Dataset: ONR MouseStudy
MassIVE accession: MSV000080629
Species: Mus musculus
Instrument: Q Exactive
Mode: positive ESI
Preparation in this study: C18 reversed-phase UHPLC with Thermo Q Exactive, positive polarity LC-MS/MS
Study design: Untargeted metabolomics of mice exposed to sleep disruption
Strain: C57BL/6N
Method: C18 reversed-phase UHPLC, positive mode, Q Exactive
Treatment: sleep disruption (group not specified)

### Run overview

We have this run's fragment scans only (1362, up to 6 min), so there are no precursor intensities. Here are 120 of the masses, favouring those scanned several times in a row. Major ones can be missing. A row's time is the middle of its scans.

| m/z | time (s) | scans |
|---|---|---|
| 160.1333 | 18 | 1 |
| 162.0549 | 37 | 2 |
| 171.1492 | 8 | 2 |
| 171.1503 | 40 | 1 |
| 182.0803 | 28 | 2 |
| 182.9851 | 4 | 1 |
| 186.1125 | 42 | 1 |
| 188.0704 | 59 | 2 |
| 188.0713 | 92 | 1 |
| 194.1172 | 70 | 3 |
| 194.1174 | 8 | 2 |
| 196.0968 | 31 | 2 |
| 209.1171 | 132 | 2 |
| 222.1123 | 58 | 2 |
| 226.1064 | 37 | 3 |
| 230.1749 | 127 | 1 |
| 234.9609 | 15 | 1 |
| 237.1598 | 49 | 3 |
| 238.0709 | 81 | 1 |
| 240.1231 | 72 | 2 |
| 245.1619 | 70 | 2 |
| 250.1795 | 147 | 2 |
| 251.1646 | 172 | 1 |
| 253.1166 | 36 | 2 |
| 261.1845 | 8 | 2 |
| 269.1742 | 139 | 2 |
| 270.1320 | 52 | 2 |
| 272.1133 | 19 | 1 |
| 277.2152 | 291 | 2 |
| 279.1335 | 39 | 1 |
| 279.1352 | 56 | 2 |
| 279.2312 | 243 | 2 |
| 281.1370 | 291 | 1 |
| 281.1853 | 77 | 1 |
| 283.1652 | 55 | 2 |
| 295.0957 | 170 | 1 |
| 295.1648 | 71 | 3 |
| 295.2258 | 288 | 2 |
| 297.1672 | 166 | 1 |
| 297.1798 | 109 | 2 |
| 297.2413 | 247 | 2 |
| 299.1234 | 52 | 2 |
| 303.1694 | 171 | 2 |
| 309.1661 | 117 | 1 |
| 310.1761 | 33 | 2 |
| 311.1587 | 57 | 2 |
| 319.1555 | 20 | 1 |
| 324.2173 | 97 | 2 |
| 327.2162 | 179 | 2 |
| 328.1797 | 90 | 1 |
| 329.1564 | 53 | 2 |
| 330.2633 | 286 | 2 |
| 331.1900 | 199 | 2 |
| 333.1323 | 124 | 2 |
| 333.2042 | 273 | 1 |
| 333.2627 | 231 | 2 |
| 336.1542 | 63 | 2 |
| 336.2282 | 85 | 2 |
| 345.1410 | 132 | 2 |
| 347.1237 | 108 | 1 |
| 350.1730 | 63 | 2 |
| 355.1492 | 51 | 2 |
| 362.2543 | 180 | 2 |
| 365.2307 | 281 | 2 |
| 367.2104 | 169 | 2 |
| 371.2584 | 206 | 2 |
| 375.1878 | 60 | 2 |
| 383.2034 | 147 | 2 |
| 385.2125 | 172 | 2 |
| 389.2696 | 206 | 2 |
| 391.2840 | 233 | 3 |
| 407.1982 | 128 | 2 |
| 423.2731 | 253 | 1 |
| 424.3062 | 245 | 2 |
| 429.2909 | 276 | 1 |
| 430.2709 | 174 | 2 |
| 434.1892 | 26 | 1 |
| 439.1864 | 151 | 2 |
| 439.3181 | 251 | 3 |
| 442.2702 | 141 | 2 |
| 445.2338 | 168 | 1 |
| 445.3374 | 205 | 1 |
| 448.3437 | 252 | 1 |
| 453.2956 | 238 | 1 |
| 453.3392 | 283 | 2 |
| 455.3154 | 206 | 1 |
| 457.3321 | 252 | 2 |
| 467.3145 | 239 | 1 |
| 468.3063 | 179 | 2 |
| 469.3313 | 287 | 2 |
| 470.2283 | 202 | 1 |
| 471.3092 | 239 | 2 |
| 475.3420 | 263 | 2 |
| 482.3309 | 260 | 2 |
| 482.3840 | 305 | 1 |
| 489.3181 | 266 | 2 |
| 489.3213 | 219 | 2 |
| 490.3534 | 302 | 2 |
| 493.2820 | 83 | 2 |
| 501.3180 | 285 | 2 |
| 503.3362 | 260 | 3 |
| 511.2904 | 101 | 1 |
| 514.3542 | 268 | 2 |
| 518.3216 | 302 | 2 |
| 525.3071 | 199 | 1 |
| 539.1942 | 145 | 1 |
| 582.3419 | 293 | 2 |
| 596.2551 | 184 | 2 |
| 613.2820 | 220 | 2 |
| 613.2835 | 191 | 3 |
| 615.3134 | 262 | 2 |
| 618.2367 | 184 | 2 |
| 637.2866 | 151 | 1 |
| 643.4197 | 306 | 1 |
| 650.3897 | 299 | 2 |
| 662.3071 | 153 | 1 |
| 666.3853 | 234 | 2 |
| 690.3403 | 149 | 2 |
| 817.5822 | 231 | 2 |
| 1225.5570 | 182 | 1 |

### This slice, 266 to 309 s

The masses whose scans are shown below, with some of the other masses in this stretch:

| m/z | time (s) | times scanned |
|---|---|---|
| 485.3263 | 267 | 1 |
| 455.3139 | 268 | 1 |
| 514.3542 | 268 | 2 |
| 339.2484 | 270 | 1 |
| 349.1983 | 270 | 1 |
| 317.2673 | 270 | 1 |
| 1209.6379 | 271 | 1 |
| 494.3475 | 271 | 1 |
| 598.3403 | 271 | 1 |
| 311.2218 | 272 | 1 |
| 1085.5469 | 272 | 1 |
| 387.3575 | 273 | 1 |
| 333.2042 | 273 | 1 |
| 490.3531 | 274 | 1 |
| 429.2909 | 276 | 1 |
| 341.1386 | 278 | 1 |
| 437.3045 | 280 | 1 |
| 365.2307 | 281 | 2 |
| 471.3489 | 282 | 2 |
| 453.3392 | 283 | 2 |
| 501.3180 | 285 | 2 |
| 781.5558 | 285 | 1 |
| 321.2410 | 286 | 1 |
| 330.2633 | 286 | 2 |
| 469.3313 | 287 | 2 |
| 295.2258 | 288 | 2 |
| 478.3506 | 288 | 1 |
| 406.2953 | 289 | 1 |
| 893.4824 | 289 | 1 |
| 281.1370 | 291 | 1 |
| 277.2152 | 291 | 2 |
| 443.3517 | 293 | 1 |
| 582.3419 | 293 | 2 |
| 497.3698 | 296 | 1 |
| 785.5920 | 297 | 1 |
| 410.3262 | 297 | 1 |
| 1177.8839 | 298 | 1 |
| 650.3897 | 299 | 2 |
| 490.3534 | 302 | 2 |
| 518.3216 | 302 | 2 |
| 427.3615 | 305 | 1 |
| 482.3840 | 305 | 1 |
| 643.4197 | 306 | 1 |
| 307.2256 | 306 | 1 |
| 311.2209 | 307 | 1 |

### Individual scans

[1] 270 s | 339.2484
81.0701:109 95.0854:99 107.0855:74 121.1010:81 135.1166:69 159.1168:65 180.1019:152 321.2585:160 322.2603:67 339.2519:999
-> Best ion formula, uncertain: C18H36NaO4+. This ion alone may not settle the call.
Peaks:
81.0701 = C6H9+
95.0854 = C7H11+
107.0855 = C8H11+
135.1166 = C10H15+
159.1168 = C12H15+
339.2519 = C18H36NaO4+ precursor

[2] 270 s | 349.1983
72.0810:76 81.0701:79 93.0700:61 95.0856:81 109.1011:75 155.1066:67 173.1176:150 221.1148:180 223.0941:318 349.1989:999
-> Likely formula C20H28O5 ([M+H]+, ion C20H29O5+). This scan alone may not settle the call.
Peaks:
81.0701 = C6H9+
93.0700 = C7H9+
95.0856 = C7H11+
109.1011 = C8H13+
155.1066 = C9H15O2+
173.1176 = C9H17O3+
349.1989 = C20H29O5+ precursor

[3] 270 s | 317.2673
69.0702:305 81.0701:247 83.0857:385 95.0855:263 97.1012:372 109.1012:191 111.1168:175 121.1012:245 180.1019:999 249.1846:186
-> Composition C18H37O4+; not identified further. Likely class: Fatty Acyls.
Peaks:
69.0702 = C5H9+
81.0701 = C6H9+
83.0857 = C6H11+
95.0855 = C7H11+
97.1012 = C7H13+
109.1012 = C8H13+
111.1168 = C8H15+

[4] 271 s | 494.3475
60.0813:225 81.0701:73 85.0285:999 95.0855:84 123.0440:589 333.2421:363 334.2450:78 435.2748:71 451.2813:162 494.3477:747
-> CAR 21:4;O2, C28H47NO6, [M+H]+; acylcarnitine by its class-specific fragments.
Peaks:
60.0813 = C3H10N+
81.0701 = C6H9+
85.0285 = C4H5O2+
95.0855 = C7H11+
123.0440 = C7H7O2+
333.2421 = C21H33O3+
435.2748 = C25H39O6+ loss of C3H9N
494.3477 = C28H48NO6+ precursor

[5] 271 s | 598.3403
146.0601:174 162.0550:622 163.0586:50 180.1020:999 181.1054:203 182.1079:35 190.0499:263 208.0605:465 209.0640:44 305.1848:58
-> Formula candidates: C31H52NO8S+ 0.13.

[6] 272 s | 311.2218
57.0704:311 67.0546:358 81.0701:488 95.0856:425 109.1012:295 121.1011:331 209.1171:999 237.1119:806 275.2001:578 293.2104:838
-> Composition C18H31O4+; not identified further.
Peaks:
57.0704 = C4H9+
67.0546 = C5H7+
81.0701 = C6H9+
95.0856 = C7H11+
109.1012 = C8H13+
209.1171 = C12H17O3+
275.2001 = C18H27O2+ loss of 2 H2O
293.2104 = C18H29O3+ loss of H2O

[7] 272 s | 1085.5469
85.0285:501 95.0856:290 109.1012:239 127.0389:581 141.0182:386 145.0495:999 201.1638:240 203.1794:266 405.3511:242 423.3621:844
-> Composition C54H85O22+; not identified further.
Peaks:
85.0285 = C4H5O2+
95.0856 = C7H11+
109.1012 = C8H13+
127.0389 = C6H7O3+
141.0182 = C6H5O4+
145.0495 = C6H9O4+
201.1638 = C15H21+
203.1794 = C15H23+
405.3511 = C30H45+
423.3621 = C30H47O+

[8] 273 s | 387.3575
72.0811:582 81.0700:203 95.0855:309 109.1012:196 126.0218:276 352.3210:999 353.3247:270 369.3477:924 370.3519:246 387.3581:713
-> Likely formula C22H46N2O3 ([M+H]+, ion C22H47N2O3+).
Peaks:
72.0811 = C4H10N+
81.0700 = C6H9+
95.0855 = C7H11+
109.1012 = C8H13+
352.3210 = C22H42NO2+ loss of H2O + NH3
369.3477 = C22H45N2O2+ loss of H2O
387.3581 = C22H47N2O3+ precursor

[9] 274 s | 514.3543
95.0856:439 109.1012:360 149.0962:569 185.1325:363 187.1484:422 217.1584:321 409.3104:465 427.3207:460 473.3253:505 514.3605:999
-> Formula candidates: C31H48NO5+ 0.34. Low-mass fragments fit 109.1012 C8H13+, 95.0856 C7H11+.

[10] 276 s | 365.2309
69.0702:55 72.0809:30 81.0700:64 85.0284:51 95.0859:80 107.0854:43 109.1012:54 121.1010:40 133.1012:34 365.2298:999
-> Low-mass fragments fit 109.1012 C8H13+, 107.0854 C8H11+, 95.0859 C7H11+, 85.0284 C4H5O2+, 81.0700 C6H9+, 72.0809 C4H10N+, 69.0702 C5H9+.

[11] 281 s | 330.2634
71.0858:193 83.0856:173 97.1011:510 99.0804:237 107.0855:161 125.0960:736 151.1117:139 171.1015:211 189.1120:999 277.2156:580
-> Likely formula C18H32O4 ([M+NH4]+, ion C18H36NO4+). Likely class: Fatty Acyls.
Chance of each structure for C18H32O4 [M+NH4]+:
0.49 9-[(Z)-non-2-enoxy]-9-oxononanoic acid, CCCCCCC=CCOC(=O)CCCCCCCC(=O)O
0.51 not listed
Peaks:
71.0858 = C5H11+
83.0856 = C6H11+
97.1011 = C7H13+
99.0804 = C6H11O+
107.0855 = C8H11+
125.0960 = C8H13O+
151.1117 = C10H15O+
171.1015 = C9H15O3+
189.1120 = C9H17O4+
277.2156 = C18H29O2+ loss of 2 H2O + NH3

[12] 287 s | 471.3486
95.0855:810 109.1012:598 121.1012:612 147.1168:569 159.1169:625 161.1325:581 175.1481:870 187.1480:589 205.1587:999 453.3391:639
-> Likely formula C30H46O4 ([M+H]+, ion C30H47O4+). Likely class: Prenol lipids.
Chance of each structure for C30H46O4 [M+H]+:
0.10 C=C(C)C1CCC2(C(=O)O)CCC3(C)C(CCC4C5(C)CCC(=O)C(C)(C)C5C(O)CC43C)C12
0.07 Gypsogenin, CC1(C)CCC2(C(=O)O)CCC3(C)C(=CCC4C5(C)CCC(O)C(C)(C=O)C5CCC43C)C2C1
0.83 not listed
Peaks:
95.0855 = C7H11+
109.1012 = C8H13+
147.1168 = C11H15+
159.1169 = C12H15+
161.1325 = C12H17+
175.1481 = C13H19+
187.1480 = C14H19+
205.1587 = C14H21O+
453.3391 = C30H45O3+ loss of H2O

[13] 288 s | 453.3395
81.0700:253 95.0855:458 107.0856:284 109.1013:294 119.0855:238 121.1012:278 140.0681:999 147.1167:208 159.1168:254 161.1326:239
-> Composition C30H45O3+; not identified further.
Peaks:
81.0700 = C6H9+
95.0855 = C7H11+
107.0856 = C8H11+
109.1013 = C8H13+
119.0855 = C9H11+
147.1167 = C11H15+
159.1168 = C12H15+
161.1326 = C12H17+

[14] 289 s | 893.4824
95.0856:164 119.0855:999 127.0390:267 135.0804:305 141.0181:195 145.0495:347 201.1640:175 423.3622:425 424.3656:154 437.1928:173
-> Best ion formula, uncertain: C47H73O16+.
Peaks:
95.0856 = C7H11+
119.0855 = C9H11+
127.0390 = C6H7O3+
135.0804 = C9H11O+
141.0181 = C6H5O4+
145.0495 = C6H9O4+
201.1640 = C15H21+
423.3622 = C30H47O+
437.1928 = C33H25O+

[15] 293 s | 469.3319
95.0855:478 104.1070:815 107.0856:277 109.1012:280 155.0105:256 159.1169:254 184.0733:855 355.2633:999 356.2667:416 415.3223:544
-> Low-mass fragments fit 159.1169 C12H15+, 109.1012 C8H13+, 107.0856 C8H11+, 104.1070 C5H14NO+, 95.0855 C7H11+. Commonly read as 104.1070 (choline), though other structures fit.

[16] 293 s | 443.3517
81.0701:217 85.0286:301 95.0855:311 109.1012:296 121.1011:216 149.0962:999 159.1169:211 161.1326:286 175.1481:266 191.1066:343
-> Likely formula C29H46O3 ([M+H]+, ion C29H47O3+).
Peaks:
81.0701 = C6H9+
85.0286 = C4H5O2+
95.0855 = C7H11+
109.1012 = C8H13+
149.0962 = C10H13O+
159.1169 = C12H15+
161.1326 = C12H17+
175.1481 = C13H19+
191.1066 = C12H15O2+

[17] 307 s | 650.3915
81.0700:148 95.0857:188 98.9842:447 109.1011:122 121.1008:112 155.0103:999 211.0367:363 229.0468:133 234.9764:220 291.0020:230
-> Best ion formula, uncertain: C35H56NO10+. This scan alone may not settle the call. Some main peaks are unassigned, so the spectrum may be mixed.

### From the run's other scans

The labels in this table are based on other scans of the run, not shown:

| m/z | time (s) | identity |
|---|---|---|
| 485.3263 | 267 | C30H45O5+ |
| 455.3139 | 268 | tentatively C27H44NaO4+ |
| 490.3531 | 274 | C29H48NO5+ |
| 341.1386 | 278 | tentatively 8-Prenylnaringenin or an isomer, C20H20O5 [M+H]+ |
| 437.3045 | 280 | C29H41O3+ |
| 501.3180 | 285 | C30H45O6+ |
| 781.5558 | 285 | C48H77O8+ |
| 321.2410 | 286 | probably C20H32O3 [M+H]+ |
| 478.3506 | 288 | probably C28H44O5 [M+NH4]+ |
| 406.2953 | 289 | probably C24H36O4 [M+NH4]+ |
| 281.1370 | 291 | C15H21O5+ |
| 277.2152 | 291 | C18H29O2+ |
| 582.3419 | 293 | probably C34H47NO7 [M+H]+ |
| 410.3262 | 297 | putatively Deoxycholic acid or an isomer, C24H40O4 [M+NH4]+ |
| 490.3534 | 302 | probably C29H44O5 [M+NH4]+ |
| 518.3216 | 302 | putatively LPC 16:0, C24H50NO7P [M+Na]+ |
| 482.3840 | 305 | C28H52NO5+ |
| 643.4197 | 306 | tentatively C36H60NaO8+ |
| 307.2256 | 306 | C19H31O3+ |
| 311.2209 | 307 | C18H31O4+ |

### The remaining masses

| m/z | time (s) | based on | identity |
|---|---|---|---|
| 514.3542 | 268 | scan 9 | no label |
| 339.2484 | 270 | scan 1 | tentatively C18H36NaO4+ |
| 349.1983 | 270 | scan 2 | probably C20H28O5 [M+H]+ |
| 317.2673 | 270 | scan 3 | C18H37O4+ |
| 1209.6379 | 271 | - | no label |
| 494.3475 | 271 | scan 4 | CAR 21:4;O2, C28H47NO6 [M+H]+ |
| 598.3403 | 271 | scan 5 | no label |
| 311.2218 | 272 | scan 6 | C18H31O4+ |
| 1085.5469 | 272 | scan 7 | C54H85O22+ |
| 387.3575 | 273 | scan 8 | probably C22H46N2O3 [M+H]+ |
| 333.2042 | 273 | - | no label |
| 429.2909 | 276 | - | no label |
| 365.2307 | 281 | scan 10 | no label |
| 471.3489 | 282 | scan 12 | probably C30H46O4 [M+H]+ |
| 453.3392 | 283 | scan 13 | C30H45O3+ |
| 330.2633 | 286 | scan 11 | probably C18H32O4 [M+NH4]+ |
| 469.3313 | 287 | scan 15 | no label |
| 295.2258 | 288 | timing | probably [M+H-H2O]+ of the molecule that gives 330.2633 (C18H32O4) |
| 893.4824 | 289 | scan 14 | tentatively C47H73O16+ |
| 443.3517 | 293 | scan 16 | probably C29H46O3 [M+H]+ |
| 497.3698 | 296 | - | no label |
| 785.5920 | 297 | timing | probably [2M+H]+ of the molecule that gives 410.3262 (putatively Deoxycholic acid or an isomer) |
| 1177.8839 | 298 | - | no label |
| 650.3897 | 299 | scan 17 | tentatively C35H56NO10+ (the spectrum may be mixed) |
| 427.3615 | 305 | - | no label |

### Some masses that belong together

- At 286 s, 2 masses probably come from one molecule, C18H32O4: 330.2633 [M+NH4]+ and 295.2258 [M+H-H2O]+.
- At 297 s, 2 masses probably come from one molecule, putatively Deoxycholic acid or an isomer (C24H40O4): 410.3262 [M+NH4]+ and 785.5920 [2M+H]+.